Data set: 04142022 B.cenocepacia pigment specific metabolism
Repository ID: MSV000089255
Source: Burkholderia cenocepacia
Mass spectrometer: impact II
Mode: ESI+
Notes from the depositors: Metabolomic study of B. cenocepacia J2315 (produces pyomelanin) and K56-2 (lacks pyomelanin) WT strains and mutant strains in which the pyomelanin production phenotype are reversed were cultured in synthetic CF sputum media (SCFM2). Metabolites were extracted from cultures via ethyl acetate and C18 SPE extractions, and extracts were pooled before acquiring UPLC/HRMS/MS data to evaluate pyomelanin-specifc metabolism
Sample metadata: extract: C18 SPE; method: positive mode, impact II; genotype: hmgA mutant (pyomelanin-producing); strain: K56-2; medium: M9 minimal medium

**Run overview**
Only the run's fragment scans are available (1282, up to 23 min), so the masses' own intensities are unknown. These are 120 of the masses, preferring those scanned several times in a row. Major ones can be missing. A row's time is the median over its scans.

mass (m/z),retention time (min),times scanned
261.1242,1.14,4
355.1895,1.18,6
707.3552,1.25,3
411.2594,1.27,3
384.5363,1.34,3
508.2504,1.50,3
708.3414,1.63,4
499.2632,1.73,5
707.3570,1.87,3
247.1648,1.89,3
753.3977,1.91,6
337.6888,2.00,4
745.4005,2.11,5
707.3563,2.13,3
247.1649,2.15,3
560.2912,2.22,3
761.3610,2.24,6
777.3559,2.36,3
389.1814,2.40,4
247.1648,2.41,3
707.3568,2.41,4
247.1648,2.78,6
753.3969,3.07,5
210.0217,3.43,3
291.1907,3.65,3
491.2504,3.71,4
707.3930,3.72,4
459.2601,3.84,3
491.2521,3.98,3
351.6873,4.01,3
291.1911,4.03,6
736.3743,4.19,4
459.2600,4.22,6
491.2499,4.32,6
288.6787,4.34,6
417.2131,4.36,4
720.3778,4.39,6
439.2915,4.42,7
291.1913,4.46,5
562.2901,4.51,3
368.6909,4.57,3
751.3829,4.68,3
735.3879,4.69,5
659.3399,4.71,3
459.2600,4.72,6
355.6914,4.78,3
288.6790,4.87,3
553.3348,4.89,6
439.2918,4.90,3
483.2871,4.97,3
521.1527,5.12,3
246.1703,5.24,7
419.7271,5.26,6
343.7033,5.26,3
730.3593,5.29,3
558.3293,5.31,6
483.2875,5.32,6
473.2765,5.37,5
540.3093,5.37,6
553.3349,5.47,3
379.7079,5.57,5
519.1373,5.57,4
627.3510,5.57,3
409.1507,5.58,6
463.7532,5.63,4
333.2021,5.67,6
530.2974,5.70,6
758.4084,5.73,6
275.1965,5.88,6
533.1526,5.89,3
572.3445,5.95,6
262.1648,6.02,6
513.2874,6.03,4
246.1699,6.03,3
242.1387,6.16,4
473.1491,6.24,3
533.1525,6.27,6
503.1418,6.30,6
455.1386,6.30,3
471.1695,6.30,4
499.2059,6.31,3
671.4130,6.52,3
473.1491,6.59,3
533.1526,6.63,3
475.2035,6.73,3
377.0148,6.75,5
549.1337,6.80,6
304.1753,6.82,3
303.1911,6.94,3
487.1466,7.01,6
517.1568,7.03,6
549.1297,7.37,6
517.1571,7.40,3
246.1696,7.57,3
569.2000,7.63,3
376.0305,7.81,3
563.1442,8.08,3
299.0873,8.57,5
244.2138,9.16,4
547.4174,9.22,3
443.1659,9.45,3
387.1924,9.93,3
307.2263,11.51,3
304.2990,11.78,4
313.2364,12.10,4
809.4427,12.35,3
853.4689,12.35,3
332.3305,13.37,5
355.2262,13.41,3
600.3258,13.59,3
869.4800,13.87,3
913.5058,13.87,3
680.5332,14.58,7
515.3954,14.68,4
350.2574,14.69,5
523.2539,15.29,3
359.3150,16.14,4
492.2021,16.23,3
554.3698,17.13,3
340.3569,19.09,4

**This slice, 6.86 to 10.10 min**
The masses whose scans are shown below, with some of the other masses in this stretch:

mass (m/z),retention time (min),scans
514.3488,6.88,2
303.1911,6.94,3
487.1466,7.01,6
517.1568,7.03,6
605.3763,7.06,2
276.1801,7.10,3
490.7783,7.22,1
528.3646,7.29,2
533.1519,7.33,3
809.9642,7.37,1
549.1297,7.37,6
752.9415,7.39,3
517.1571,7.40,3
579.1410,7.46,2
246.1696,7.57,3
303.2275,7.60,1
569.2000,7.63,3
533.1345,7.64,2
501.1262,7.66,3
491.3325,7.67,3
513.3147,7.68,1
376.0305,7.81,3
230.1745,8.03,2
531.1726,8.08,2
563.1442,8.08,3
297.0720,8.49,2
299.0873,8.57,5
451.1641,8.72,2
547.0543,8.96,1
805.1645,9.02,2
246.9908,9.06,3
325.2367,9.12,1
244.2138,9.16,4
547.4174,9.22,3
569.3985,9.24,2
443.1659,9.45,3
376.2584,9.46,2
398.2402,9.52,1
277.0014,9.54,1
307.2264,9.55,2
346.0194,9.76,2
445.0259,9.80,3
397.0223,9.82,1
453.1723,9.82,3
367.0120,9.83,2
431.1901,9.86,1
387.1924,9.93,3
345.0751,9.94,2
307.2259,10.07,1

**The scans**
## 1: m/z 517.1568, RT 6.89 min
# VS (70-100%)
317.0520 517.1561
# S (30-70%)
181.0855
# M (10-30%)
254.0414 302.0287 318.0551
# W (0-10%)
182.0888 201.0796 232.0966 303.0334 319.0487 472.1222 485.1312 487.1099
C24H29N4O5S2+; most likely C24H28N4O5S2 as [M+H]+. No structure assigned.
Peak assignments:
517.1561 C24H29N4O5S2+ precursor
485.1312 C23H25N4O4S2+
319.0487 C13H11N4O4S+
317.0520 C14H13N4OS2+
302.0287 C13H10N4OS2+•
254.0414 C10H12N3OS2+
232.0966 C13H14NO3+
181.0855 C10H13O3+

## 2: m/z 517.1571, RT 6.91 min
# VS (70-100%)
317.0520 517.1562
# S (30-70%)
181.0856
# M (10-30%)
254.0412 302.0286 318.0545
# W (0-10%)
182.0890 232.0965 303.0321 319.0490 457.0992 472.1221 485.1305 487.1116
Ion formula probably C24H29N4O5S2+.
Peak assignments:
517.1562 C24H29N4O5S2+ precursor
485.1305 C23H25N4O4S2+
319.0490 C13H11N4O4S+
302.0286 C13H10N4OS2+•
254.0412 C10H12N3OS2+
232.0965 C13H14NO3+
181.0856 C10H13O3+

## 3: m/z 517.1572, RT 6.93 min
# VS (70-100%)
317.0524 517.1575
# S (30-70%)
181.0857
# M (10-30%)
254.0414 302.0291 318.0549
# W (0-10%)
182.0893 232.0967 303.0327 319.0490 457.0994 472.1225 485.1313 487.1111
Ion formula probably C24H29N4O5S2+.
Peak assignments:
517.1575 C24H29N4O5S2+ precursor
485.1313 C23H25N4O4S2+
319.0490 C13H11N4O4S+
317.0524 C14H13N4OS2+
302.0291 C15H12NO2S2+
254.0414 C10H12N3OS2+
232.0967 C13H14NO3+
181.0857 C10H13O3+

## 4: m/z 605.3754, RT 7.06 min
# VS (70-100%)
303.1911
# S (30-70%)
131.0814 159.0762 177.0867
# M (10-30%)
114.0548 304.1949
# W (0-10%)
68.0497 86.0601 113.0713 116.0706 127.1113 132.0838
Ion formula probably C28H53N4O10+. Class: Carboxylic acids and derivatives.
Peak assignments:
303.1911 C14H27N2O5+
177.0867 C6H13N2O4+
159.0762 C6H11N2O3+
131.0814 C5H11N2O2+
127.1113 C8H15O+
114.0548 C5H8NO2+

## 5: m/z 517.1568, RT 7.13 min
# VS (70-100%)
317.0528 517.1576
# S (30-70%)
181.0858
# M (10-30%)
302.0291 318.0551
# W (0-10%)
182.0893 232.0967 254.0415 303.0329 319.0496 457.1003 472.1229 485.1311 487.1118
Ion formula probably C24H29N4O5S2+.
Peak assignments:
517.1576 C24H29N4O5S2+ precursor
485.1311 C23H25N4O4S2+
319.0496 C13H11N4O4S+
317.0528 C14H13N4OS2+
302.0291 C15H12NO2S2+
254.0415 C10H12N3OS2+
232.0967 C13H14NO3+
181.0858 C10H13O3+

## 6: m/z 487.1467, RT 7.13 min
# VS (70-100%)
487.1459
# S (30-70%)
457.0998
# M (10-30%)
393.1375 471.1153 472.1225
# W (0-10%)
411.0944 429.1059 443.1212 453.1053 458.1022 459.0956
Tentative formulas, best first: C18H31O13S+ 0.09.

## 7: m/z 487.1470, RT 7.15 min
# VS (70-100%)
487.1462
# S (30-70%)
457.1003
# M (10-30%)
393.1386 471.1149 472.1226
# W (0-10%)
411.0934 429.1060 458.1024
Tentative formulas, best first: C18H31O13S+ 0.09.

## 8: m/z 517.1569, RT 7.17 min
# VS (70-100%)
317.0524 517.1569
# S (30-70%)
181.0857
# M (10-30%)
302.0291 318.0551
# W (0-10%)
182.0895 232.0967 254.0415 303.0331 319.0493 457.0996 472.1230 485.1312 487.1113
Ion formula probably C24H29N4O5S2+.
Peak assignments:
517.1569 C24H29N4O5S2+ precursor
485.1312 C23H25N4O4S2+
319.0493 C13H11N4O4S+
317.0524 C14H13N4OS2+
302.0291 C15H12NO2S2+
254.0415 C10H12N3OS2+
232.0967 C13H14NO3+
181.0857 C10H13O3+

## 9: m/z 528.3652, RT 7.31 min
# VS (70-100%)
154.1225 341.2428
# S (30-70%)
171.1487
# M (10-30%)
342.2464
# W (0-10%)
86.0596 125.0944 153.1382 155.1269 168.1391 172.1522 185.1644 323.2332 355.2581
Small ions: 171.1487 C9H19N2O+, 154.1225 C9H16NO+, 86.0596 C4H8NO+.

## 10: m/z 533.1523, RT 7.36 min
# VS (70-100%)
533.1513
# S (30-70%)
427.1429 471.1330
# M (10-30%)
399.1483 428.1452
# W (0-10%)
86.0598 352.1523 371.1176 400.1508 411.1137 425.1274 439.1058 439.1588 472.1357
Small ions: 86.0598 C4H8NO+.

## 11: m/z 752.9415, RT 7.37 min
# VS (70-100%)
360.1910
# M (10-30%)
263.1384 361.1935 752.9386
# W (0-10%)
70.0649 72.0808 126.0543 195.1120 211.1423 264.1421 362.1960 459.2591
Small ions: 72.0808 C4H10N+, 70.0649 C4H8N+.

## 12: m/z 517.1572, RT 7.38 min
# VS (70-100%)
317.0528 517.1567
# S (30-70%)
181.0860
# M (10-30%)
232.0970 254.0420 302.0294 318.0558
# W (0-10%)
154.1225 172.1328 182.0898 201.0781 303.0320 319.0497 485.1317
C24H29N4O5S2+; most likely C24H28N4O5S2 as [M+H]+. No structure assigned.
Peak assignments:
517.1567 C24H29N4O5S2+ precursor
319.0497 C13H11N4O4S+
317.0528 C14H13N4OS2+
302.0294 C15H12NO2S2+
254.0420 C10H12N3OS2+
232.0970 C13H14NO3+
181.0860 C10H13O3+

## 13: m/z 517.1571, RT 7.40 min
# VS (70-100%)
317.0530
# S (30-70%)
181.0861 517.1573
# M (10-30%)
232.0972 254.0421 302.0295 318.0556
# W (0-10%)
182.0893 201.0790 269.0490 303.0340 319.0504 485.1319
C24H29N4O5S2+; most likely C24H28N4O5S2 as [M+H]+. No structure assigned.
Peak assignments:
517.1573 C24H29N4O5S2+ precursor
317.0530 C14H13N4OS2+
302.0295 C15H12NO2S2+
254.0421 C10H12N3OS2+
232.0972 C13H14NO3+
181.0861 C10H13O3+

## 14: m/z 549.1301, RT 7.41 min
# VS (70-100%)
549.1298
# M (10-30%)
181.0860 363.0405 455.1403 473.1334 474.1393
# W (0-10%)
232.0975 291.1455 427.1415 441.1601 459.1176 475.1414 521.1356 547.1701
Precursor loses CO to 521.1356.

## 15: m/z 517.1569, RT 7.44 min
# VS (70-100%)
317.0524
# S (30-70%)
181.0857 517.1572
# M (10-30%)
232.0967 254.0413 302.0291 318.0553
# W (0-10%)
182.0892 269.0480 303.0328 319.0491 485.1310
C24H29N4O5S2+; most likely C24H28N4O5S2 as [M+H]+. No structure assigned.
Peak assignments:
517.1572 C24H29N4O5S2+ precursor
319.0491 C13H11N4O4S+
317.0524 C14H13N4OS2+
302.0291 C15H12NO2S2+
254.0413 C10H12N3OS2+
232.0967 C13H14NO3+
181.0857 C10H13O3+

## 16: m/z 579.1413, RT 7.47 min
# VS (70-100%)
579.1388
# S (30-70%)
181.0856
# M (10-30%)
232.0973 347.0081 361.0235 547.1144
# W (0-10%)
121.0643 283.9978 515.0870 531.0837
Precursor loses CH4O to 547.1144. Small ions: 121.0643 C8H9O+.

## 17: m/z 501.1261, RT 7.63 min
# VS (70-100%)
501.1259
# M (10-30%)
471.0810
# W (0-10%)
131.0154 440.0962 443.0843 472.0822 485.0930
Tentative formulas, best first: C25H22N2NaO8+ 0.20.

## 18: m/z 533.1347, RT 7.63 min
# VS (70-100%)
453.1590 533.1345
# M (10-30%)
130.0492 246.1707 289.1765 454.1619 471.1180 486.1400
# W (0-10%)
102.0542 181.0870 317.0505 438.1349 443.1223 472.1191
Small ions: 130.0492 C5H8NO3+, 102.0542 C4H8NO2+. Tentative formulas, best first: C26H26N2NaO7S+ 0.18.

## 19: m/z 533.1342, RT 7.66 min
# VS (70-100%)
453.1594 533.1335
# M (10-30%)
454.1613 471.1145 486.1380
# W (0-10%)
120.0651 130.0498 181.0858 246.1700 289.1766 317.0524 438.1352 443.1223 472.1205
Small ions: 130.0498 C5H8NO3+, 120.0651 C4H10NO3+. Tentative formulas, best first: C26H26N2NaO7S+ 0.40.

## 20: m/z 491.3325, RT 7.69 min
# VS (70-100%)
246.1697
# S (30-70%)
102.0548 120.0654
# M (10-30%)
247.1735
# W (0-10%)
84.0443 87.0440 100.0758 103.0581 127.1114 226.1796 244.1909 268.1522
The ion is C24H47N2O8+.
Peak assignments:
246.1697 C12H24NO4+
244.1909 C13H26NO3+
127.1114 C8H15O+
120.0654 C4H10NO3+
102.0548 C4H8NO2+
100.0758 C5H10NO+
84.0443 C4H6NO+

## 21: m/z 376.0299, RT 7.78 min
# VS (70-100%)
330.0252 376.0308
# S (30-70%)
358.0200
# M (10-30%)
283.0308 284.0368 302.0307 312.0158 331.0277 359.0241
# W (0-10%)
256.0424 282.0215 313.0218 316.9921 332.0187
C17H14NO5S2+; most likely C17H13NO5S2 as [M+H]+. No structure assigned.
Peak assignments:
376.0308 C17H14NO5S2+ precursor
358.0200 C17H12NO4S2+
330.0252 C16H12NO3S2+
316.9921 C15H9O4S2+
302.0307 C15H12NO2S2+
284.0368 C15H10NO3S+
282.0215 C15H8NO3S+
256.0424 C14H10NO2S+

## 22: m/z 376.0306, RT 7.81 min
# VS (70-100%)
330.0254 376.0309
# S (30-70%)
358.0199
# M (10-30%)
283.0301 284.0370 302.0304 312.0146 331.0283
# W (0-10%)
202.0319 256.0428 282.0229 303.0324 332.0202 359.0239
C17H14NO5S2+; most likely C17H13NO5S2 as [M+H]+. No structure assigned.
Peak assignments:
376.0309 C17H14NO5S2+ precursor
358.0199 C17H12NO4S2+
330.0254 C16H12NO3S2+
312.0146 C16H10NO2S2+
302.0304 C15H12NO2S2+
284.0370 C15H10NO3S+
283.0301 C15H9NO3S+•
256.0428 C14H10NO2S+
202.0319 C11H8NOS+

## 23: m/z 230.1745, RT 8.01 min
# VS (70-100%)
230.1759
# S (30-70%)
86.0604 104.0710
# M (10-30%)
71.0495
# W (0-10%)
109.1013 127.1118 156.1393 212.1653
C12H24NO3+; most likely C12H23NO3 as [M+H]+. No structure assigned. Class: Carboxylic acids and derivatives.
Peak assignments:
230.1759 C12H24NO3+ precursor
127.1118 C8H15O+
109.1013 C8H13+
104.0710 C4H10NO2+
86.0604 C4H8NO+
71.0495 C4H7O+
Chance of each structure for C12H23NO3 [M+H]+:
GABA-C8:0, CCCCCCCC(=O)NCCCC(=O)O 23%
Gly-C10:0, CCCCCCCCCC(=O)NCC(=O)O 4%
something else 73%

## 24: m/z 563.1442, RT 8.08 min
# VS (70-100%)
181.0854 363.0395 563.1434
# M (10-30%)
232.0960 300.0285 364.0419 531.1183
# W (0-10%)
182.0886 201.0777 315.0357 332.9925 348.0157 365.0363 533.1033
Precursor loses CH4O to 531.1183.

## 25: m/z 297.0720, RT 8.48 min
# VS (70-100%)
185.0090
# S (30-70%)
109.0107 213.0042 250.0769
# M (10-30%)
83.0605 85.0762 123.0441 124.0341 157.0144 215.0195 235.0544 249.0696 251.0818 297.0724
Precursor loses CH4S to 249.0696. Tentative formulas, best first: C13H17N2O2S2+ 0.67. Top candidate: [M+H]+ of C13H16N2O2S2. Under C13H17N2O2S2+: fragments: 249.0696 C12H13N2O2S+, 215.0195 C9H11O2S2+, 213.0042 C9H9O2S2+, 185.0090 C8H9OS2+, 157.0144 C7H9S2+, 123.0441 C7H7O2+, 109.0107 C6H5S+, 85.0762 C4H9N2+, 83.0605 C4H7N2+.

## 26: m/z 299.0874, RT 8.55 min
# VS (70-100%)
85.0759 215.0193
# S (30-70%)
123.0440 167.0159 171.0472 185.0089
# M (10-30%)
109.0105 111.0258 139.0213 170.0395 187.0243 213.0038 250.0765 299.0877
C13H19N2O2S2+; most likely C13H18N2O2S2 as [M+H]+. No structure assigned.
Peak assignments:
299.0877 C13H19N2O2S2+ precursor
250.0765 C12H14N2O2S+•
215.0193 C9H11O2S2+
213.0038 C9H9O2S2+
187.0243 C8H11OS2+
185.0089 C8H9OS2+
171.0472 C8H11O2S+
170.0395 C8H10O2S+•
167.0159 C8H7O2S+
139.0213 C7H7OS+
123.0440 C7H7O2+
111.0258 C6H7S+
109.0105 C6H5S+
85.0759 C4H9N2+

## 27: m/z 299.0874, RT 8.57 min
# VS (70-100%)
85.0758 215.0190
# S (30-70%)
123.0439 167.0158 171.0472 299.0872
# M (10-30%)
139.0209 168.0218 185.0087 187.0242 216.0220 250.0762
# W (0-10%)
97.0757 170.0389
C13H19N2O2S2+; most likely C13H18N2O2S2 as [M+H]+. No structure assigned.
Peak assignments:
299.0872 C13H19N2O2S2+ precursor
250.0762 C12H14N2O2S+•
215.0190 C9H11O2S2+
187.0242 C8H11OS2+
185.0087 C8H9OS2+
171.0472 C8H11O2S+
167.0158 C8H7O2S+
139.0209 C7H7OS+
123.0439 C7H7O2+
97.0757 C5H9N2+
85.0758 C4H9N2+

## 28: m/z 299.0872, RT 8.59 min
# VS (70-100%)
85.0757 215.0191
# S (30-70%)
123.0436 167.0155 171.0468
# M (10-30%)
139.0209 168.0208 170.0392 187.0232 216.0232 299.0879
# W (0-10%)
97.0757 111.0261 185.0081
C13H19N2O2S2+; most likely C13H18N2O2S2 as [M+H]+. No structure assigned.
Peak assignments:
299.0879 C13H19N2O2S2+ precursor
215.0191 C9H11O2S2+
185.0081 C8H9OS2+
171.0468 C8H11O2S+
170.0392 C8H10O2S+•
167.0155 C8H7O2S+
139.0209 C7H7OS+
123.0436 C7H7O2+
111.0261 C6H7S+
97.0757 C5H9N2+
85.0757 C4H9N2+

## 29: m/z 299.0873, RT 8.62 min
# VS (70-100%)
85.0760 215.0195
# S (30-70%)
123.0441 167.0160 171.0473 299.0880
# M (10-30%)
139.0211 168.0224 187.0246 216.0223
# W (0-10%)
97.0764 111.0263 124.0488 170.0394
C13H19N2O2S2+; most likely C13H18N2O2S2 as [M+H]+. No structure assigned.
Peak assignments:
299.0880 C13H19N2O2S2+ precursor
215.0195 C9H11O2S2+
187.0246 C8H11OS2+
171.0473 C8H11O2S+
167.0160 C8H7O2S+
139.0211 C7H7OS+
123.0441 C7H7O2+
111.0263 C6H7S+
97.0764 C5H9N2+
85.0760 C4H9N2+

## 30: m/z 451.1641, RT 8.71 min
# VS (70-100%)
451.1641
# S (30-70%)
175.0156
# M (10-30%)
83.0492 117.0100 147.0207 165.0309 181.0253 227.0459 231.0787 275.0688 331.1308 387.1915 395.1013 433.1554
Ion formula probably C19H33O8P2+.
Peak assignments:
451.1641 C19H33O8P2+ precursor
395.1013 C15H25O8P2+
231.0787 C10H16O4P+
227.0459 C10H12O4P+
181.0253 C5H10O5P+
175.0156 C6H8O4P+
165.0309 C5H10O4P+
147.0207 C5H8O3P+
83.0492 C5H7O+

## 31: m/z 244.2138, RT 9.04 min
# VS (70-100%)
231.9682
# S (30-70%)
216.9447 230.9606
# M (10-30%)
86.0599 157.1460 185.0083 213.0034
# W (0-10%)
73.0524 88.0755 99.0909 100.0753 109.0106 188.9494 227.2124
Small ions: 99.0909 C5H11N2+.

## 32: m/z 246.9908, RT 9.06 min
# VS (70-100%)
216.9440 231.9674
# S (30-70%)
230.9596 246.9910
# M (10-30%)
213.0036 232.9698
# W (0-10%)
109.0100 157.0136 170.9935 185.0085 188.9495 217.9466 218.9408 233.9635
Level 2: C9H10O2S3 | [M+H]+ | CSC1=CC(=O)C(SC)=C(SC)C1=O. (Organic oxygen compounds > Organooxygen compounds).
Peak assignments:
246.9910 C9H11O2S3+ precursor
231.9674 C8H8O2S3+•
230.9596 C8H7O2S3+
216.9440 C7H5O2S3+
213.0036 C9H9O2S2+
188.9495 C6H5OS3+
185.0085 C8H9OS2+

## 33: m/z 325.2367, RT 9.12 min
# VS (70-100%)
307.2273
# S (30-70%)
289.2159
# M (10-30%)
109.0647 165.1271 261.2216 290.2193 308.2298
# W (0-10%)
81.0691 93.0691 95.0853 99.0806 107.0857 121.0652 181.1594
C19H33O4+; most likely C19H32O4 as [M+H]+. No structure assigned.
Peak assignments:
307.2273 C19H31O3+
289.2159 C19H29O2+
261.2216 C18H29O+
181.1594 C12H21O+
165.1271 C11H17O+
121.0652 C8H9O+
109.0647 C7H9O+
107.0857 C8H11+
99.0806 C6H11O+
95.0853 C7H11+
93.0691 C7H9+
81.0691 C6H9+

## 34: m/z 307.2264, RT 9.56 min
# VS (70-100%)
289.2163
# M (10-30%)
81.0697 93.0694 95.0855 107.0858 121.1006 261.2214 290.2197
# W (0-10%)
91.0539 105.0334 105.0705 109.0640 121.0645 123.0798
The ion is C19H31O3+.
Peak assignments:
289.2163 C19H29O2+
261.2214 C18H29O+
123.0798 C8H11O+
121.1006 C9H13+
121.0645 C8H9O+
109.0640 C7H9O+
107.0858 C8H11+
105.0705 C8H9+
105.0334 C7H5O+
95.0855 C7H11+
93.0694 C7H9+
91.0539 C7H7+
81.0697 C6H9+

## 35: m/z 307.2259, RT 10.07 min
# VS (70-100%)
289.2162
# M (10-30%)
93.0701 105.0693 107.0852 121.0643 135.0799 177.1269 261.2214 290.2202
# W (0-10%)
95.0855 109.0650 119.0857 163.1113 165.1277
The ion is C19H31O3+.
Peak assignments:
289.2162 C19H29O2+
261.2214 C18H29O+
177.1269 C12H17O+
165.1277 C11H17O+
163.1113 C11H15O+
135.0799 C9H11O+
121.0643 C8H9O+
119.0857 C9H11+
109.0650 C7H9O+
107.0852 C8H11+
105.0693 C8H9+
95.0855 C7H11+
93.0701 C7H9+

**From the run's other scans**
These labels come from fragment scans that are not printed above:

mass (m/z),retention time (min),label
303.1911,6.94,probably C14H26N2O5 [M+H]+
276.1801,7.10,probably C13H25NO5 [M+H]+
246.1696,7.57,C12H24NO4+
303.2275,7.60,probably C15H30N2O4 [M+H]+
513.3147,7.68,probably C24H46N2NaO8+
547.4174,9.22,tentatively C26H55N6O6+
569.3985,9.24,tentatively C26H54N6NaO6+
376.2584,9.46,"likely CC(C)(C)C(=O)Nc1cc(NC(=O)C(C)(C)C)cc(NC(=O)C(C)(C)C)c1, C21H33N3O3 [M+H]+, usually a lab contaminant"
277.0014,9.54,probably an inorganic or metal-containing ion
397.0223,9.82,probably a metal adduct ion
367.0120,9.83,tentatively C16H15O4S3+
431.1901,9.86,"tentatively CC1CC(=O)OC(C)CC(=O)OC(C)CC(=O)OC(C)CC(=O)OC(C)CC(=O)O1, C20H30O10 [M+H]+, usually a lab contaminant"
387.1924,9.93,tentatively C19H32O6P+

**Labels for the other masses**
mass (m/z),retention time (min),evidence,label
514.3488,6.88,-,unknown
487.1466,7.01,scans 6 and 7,unknown
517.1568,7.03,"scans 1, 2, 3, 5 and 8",probably C24H28N4O5S2 [M+H]+
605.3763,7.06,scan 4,tentatively C28H53N4O10+
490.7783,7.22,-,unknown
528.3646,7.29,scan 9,unknown
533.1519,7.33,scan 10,unknown
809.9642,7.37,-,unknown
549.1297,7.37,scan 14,unknown
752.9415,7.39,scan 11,unknown
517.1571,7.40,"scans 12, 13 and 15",probably C24H28N4O5S2 [M+H]+
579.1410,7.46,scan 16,unknown
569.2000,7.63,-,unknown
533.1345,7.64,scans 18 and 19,unknown
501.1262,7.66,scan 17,unknown
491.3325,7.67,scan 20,C24H47N2O8+
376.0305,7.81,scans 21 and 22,probably C17H13NO5S2 [M+H]+
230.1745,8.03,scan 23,probably C12H23NO3 [M+H]+
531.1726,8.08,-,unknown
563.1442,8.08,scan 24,unknown
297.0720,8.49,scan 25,unknown
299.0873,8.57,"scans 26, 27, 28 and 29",probably C13H18N2O2S2 [M+H]+
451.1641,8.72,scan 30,tentatively C19H33O8P2+
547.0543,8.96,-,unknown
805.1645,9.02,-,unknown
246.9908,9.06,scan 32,"putatively CSC1=CC(=O)C(SC)=C(SC)C1=O, C9H10O2S3 [M+H]+"
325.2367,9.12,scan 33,probably C19H32O4 [M+H]+
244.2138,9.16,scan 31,unknown
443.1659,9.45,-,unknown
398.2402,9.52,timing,"probably [M+Na]+ of the molecule that gives 376.2584 (C21H33N3O3), usually a lab contaminant"
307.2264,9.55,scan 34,C19H31O3+
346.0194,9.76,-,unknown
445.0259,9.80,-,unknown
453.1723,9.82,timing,"probably [M+Na]+ of the molecule that gives 431.1901 (C20H30O10), usually a lab contaminant"
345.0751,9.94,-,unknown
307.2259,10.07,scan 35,C19H31O3+

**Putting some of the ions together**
- At 9.46 min, 2 masses probably come from one molecule, likely CC(C)(C)C(=O)Nc1cc(NC(=O)C(C)(C)C)cc(NC(=O)C(C)(C)C)c1 (C21H33N3O3), usually a lab contaminant: 376.2584 [M+H]+ and 398.2402 [M+Na]+.
- At 9.86 min, 2 masses probably come from one molecule, tentatively CC1CC(=O)OC(C)CC(=O)OC(C)CC(=O)OC(C)CC(=O)OC(C)CC(=O)O1 (C20H30O10), usually a lab contaminant: 431.1901 [M+H]+ and 453.1723 [M+Na]+.